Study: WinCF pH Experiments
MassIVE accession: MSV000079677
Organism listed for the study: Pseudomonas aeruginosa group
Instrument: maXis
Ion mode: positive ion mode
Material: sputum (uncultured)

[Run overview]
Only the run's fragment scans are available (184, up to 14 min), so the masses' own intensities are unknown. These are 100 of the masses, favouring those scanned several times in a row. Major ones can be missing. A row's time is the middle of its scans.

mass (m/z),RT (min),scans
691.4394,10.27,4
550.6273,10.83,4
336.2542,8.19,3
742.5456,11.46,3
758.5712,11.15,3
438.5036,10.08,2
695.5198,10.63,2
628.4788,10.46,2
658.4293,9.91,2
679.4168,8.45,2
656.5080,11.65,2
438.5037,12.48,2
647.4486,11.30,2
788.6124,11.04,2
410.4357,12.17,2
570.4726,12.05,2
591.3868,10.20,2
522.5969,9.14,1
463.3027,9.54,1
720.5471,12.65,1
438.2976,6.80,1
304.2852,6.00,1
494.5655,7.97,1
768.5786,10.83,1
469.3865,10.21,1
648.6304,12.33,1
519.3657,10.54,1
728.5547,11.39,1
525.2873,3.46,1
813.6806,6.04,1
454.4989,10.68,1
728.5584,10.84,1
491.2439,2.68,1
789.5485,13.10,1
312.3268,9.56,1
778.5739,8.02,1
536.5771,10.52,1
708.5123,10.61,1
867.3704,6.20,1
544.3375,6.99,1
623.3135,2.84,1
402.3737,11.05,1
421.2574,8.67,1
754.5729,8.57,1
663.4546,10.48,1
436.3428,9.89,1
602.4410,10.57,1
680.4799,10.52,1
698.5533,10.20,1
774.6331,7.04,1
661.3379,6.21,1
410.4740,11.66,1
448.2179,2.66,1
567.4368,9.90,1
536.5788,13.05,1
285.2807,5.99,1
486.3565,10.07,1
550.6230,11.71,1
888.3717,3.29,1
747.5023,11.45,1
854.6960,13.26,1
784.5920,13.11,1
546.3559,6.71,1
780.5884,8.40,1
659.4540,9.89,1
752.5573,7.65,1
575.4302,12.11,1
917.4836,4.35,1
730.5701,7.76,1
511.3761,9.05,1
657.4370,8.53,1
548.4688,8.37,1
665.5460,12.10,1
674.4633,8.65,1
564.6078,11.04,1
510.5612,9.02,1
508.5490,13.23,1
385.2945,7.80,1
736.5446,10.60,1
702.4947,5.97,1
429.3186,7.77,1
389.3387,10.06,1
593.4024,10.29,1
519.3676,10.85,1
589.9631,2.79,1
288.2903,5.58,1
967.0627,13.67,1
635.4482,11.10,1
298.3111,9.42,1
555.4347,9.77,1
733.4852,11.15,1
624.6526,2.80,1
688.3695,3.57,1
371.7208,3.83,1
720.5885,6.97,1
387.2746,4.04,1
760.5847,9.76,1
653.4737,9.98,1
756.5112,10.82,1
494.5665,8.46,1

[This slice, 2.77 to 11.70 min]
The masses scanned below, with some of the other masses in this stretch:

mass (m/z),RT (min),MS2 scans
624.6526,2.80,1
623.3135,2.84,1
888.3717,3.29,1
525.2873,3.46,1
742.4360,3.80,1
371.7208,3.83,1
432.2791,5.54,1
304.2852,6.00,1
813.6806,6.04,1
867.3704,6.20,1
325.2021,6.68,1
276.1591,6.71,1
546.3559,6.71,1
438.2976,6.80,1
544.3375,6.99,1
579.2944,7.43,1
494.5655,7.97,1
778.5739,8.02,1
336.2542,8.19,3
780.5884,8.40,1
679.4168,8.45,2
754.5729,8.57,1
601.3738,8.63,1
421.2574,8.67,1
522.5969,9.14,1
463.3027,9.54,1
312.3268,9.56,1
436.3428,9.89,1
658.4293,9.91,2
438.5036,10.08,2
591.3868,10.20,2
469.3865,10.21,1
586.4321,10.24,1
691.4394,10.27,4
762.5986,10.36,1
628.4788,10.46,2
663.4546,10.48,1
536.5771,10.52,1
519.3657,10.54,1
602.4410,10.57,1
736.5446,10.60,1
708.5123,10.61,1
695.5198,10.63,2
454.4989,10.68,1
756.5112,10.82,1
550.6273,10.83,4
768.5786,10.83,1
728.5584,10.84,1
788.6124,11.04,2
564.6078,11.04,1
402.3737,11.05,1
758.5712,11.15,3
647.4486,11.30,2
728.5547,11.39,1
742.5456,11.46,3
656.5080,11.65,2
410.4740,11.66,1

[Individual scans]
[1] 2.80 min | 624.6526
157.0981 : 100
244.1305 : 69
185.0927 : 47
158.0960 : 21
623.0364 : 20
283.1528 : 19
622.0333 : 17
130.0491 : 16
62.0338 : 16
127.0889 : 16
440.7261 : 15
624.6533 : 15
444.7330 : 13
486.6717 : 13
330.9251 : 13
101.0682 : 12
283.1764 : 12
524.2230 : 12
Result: Small ions: 158.0960 C11H12N+, 130.0491 C5H8NO3+. No formula scored well. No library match.

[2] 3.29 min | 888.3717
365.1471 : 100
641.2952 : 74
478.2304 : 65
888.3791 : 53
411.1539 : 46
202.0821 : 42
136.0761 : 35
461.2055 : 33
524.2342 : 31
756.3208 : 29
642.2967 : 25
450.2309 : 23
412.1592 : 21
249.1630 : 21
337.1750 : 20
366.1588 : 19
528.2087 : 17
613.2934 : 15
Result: Ion C39H54N9O15+, likely [M+H]+ of C39H53N9O15; structure open. A better scan would help confirm this.
Candidates for C39H53N9O15 [M+H]+, with the chance of each: CC(C)CC(NC(=O)C(Cc1ccc(O)cc1)NC(=O)C(CC(N)=O)NC(=O)C(N)CO)C(=O)NC(Cc1ccc(O)cc1)C(=O)NC(CC(=O)O)C(=O)NC(CC(N)=O)C(=O)O (in silico), p=10%; other, p=90%
Peak assignments: 136.0761 C8H10NO+; 249.1630 C19H21+; 756.3208 C35H46N7O12+; 888.3791 C39H54N9O15+ precursor

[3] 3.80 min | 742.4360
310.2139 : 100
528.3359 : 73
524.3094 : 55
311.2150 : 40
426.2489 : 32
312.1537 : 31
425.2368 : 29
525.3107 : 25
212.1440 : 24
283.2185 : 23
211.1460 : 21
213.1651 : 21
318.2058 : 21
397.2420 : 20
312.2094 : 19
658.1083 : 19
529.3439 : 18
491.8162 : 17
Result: Ion C34H60N7O11+, likely [M+H]+ of C34H59N7O11; structure open. A better scan would help confirm this.
Peak assignments: 212.1440 C15H18N+; 318.2058 C19H28NO3+; 426.2489 C22H36NO7+; 529.3439 C22H49N4O10+

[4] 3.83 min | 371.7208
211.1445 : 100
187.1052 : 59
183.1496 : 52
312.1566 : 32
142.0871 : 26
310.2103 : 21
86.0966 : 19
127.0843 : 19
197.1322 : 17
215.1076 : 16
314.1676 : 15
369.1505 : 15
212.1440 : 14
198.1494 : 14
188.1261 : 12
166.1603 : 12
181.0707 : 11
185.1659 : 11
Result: Small ions: 142.0871 C7H12NO2+, 86.0966 C5H12N+. No formula scored well. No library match.

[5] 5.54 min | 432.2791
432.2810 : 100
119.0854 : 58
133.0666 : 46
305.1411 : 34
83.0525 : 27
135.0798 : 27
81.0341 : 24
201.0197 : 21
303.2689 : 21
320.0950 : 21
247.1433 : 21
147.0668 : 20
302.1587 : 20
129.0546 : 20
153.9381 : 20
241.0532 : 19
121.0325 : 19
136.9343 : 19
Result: Small ions: 119.0854 C9H11+, 81.0341 C5H5O+. No formula scored well. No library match.

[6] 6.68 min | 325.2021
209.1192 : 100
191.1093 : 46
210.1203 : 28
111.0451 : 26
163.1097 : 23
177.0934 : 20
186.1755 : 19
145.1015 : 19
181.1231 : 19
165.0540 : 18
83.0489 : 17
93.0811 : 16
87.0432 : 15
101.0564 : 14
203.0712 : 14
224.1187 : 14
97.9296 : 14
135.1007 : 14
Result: Small ions: 145.1015 C11H13+, 135.1007 C6H15O3+, 87.0432 C4H7O2+. No formula scored well. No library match.

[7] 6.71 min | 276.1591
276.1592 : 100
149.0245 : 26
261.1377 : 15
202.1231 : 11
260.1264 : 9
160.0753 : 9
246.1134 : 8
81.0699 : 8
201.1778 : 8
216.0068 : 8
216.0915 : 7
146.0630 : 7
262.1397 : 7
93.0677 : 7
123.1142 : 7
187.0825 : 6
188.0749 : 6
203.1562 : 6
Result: Ion C16H22NO3+, likely [M+H]+ of C16H21NO3; structure open.

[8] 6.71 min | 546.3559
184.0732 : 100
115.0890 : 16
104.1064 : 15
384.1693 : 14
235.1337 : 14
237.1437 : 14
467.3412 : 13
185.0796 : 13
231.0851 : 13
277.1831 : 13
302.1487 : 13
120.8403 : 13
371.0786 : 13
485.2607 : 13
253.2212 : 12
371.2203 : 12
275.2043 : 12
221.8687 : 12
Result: Best ion formula, uncertain: C28H53NO7P+. Likely class: Glycerophospholipids.
Peak assignments: 104.1064 C5H14NO+; 184.0732 C5H15NO4P+; 185.0796 C9H13O4+; 235.1337 C14H19O3+; 277.1831 C20H23N+•; 371.2203 C16H36O7P+

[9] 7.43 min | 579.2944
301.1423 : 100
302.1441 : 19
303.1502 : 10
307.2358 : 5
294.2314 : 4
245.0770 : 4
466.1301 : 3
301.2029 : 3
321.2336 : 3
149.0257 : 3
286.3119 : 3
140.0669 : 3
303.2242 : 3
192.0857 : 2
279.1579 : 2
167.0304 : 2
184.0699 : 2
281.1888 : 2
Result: Best ion formula, uncertain: C32H44NaO8+. A better scan would help confirm this.

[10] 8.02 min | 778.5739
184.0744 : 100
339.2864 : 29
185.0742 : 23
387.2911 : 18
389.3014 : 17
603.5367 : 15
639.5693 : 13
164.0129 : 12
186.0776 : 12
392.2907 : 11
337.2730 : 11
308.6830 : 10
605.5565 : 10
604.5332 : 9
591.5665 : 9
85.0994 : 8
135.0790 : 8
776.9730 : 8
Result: Best ion formula, uncertain: C45H81NO7P+. Likely class: Glycerophospholipids.
Peak assignments: 337.2730 C21H37O3+; 392.2907 C20H43NO4P+; 591.5665 C39H75O3+; 639.5693 C43H75O3+

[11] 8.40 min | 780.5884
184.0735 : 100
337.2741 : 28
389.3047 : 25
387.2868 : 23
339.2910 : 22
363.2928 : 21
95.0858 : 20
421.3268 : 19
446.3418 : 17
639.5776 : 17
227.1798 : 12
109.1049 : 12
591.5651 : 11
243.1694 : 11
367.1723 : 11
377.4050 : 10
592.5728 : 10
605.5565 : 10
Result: Best ion formula, uncertain: C45H83NO7P+.
Peak assignments: 95.0858 C7H11+; 184.0735 C5H15NO4P+; 227.1798 C17H23+; 337.2741 C21H37O3+; 363.2928 C26H37N+•; 387.2868 C25H39O3+; 389.3047 C25H41O3+; 446.3418 C24H49NO4P+

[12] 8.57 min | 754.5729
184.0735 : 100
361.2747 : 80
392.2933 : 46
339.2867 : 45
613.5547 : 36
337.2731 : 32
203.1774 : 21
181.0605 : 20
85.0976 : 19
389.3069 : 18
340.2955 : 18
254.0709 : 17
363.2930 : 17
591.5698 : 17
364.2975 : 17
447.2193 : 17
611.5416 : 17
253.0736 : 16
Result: Best ion formula, uncertain: C43H81NO7P+.
Peak assignments: 184.0735 C5H15NO4P+; 337.2731 C21H37O3+; 339.2867 C21H39O3+; 361.2747 C23H37O3+; 363.2930 C26H37N+•; 591.5698 C39H75O3+; 611.5416 C41H71O3+; 613.5547 C41H73O3+

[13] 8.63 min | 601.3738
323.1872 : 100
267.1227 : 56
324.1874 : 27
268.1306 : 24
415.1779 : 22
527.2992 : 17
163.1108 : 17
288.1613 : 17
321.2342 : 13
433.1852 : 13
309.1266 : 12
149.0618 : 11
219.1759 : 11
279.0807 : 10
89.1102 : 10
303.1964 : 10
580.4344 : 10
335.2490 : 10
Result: Best ion formula, uncertain: C35H53O8+. A better scan would help confirm this.

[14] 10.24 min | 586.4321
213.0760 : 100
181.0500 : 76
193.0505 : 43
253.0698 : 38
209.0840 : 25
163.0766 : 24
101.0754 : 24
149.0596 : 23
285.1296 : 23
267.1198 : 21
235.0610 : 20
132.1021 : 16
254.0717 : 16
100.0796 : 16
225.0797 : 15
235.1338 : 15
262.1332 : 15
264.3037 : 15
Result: Small ions: 132.1021 C6H14NO2+. No formula scored well. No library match.

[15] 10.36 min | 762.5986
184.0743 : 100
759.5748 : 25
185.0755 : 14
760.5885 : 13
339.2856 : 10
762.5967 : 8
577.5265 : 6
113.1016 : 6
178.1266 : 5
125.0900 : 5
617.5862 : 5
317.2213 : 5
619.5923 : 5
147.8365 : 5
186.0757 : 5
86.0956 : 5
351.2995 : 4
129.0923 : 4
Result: Probably PC 34:0, C42H84NO8P, as [M+H]+.
Peak assignments: 86.0956 C5H12N+; 186.0757 C8H12NO4+; 351.2995 C19H44O3P+; 617.5862 C41H77O3+; 762.5967 C42H85NO8P+ precursor

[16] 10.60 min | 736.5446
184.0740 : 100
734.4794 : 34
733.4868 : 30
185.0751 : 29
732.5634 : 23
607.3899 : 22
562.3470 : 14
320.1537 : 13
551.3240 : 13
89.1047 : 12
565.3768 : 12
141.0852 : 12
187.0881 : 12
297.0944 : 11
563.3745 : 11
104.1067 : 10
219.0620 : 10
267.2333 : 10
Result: Small ions: 104.1067 C5H14NO+. No formula scored well. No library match.

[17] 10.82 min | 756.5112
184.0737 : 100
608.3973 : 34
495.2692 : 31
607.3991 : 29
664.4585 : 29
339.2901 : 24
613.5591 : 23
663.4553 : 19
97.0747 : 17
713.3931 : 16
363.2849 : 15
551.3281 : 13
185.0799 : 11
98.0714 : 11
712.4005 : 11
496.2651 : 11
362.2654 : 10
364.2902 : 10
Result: No formula scored well. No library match.

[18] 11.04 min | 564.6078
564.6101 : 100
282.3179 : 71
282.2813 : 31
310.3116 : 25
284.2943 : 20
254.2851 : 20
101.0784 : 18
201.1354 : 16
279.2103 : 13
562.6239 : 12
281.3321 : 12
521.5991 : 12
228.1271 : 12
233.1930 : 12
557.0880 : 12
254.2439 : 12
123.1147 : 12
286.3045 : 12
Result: Best ion formula, uncertain: C38H78NO+.

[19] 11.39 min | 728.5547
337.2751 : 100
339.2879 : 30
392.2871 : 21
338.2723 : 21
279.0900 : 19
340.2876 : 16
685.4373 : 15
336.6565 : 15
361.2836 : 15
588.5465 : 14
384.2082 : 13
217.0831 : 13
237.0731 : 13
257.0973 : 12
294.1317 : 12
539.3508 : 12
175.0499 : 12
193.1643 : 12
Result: Ion C41H79NO7P+, likely [M+H]+ of C41H78NO7P; structure open. Likely class: Glycerophospholipids. A better scan would help confirm this.
Peak assignments: 217.0831 C6H18O6P+; 337.2751 C21H37O3+; 339.2879 C21H39O3+; 588.5465 C35H75NO3P+

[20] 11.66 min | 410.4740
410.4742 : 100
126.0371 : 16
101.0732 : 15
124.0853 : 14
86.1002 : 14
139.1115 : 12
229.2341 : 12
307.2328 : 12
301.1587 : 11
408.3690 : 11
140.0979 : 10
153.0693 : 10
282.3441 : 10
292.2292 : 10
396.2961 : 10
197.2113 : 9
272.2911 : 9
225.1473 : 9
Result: Best ion formula, uncertain: C28H60N+. A better scan would help confirm this. Much of the strong signal is not assigned to this ion.

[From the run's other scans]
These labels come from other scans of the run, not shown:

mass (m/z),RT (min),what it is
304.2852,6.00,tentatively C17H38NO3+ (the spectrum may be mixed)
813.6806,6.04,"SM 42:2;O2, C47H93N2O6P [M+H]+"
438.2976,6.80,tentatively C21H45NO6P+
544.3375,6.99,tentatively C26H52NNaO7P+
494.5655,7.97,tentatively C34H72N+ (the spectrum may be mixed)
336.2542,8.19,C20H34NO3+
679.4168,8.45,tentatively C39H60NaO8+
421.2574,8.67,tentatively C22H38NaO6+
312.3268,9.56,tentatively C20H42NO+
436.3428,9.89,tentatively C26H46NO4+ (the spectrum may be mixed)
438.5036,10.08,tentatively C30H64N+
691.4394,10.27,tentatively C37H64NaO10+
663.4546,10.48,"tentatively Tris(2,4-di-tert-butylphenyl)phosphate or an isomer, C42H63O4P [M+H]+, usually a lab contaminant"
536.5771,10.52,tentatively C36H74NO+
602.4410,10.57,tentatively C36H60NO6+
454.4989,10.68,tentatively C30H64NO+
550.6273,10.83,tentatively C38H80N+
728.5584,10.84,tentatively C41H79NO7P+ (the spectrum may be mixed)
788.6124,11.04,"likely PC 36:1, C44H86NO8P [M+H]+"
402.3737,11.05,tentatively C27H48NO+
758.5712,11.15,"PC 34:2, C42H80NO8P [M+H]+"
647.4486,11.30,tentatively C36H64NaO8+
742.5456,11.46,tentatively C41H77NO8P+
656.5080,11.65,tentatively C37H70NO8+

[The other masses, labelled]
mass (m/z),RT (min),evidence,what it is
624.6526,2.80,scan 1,not assigned
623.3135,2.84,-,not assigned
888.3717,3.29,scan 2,probably C39H53N9O15 [M+H]+
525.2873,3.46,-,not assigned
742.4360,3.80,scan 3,probably C34H59N7O11 [M+H]+
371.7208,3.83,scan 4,not assigned
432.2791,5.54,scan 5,not assigned
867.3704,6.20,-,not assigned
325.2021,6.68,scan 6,not assigned
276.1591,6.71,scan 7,probably C16H21NO3 [M+H]+
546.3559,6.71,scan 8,tentatively C28H53NO7P+
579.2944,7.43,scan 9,tentatively C32H44NaO8+
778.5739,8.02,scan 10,tentatively C45H81NO7P+
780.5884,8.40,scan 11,tentatively C45H83NO7P+
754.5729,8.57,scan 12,tentatively C43H81NO7P+
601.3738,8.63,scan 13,tentatively C35H53O8+
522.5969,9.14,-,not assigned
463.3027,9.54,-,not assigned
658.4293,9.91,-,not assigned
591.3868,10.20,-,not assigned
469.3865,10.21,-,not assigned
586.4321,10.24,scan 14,not assigned
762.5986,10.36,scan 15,"likely PC 34:0, C42H84NO8P [M+H]+"
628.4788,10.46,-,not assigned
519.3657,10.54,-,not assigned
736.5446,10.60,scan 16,not assigned
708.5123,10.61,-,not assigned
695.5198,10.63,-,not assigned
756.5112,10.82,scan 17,not assigned
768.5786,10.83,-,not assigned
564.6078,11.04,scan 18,tentatively C38H78NO+
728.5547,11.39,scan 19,probably C41H78NO7P [M+H]+
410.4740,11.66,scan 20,tentatively C28H60N+ (the spectrum may be mixed)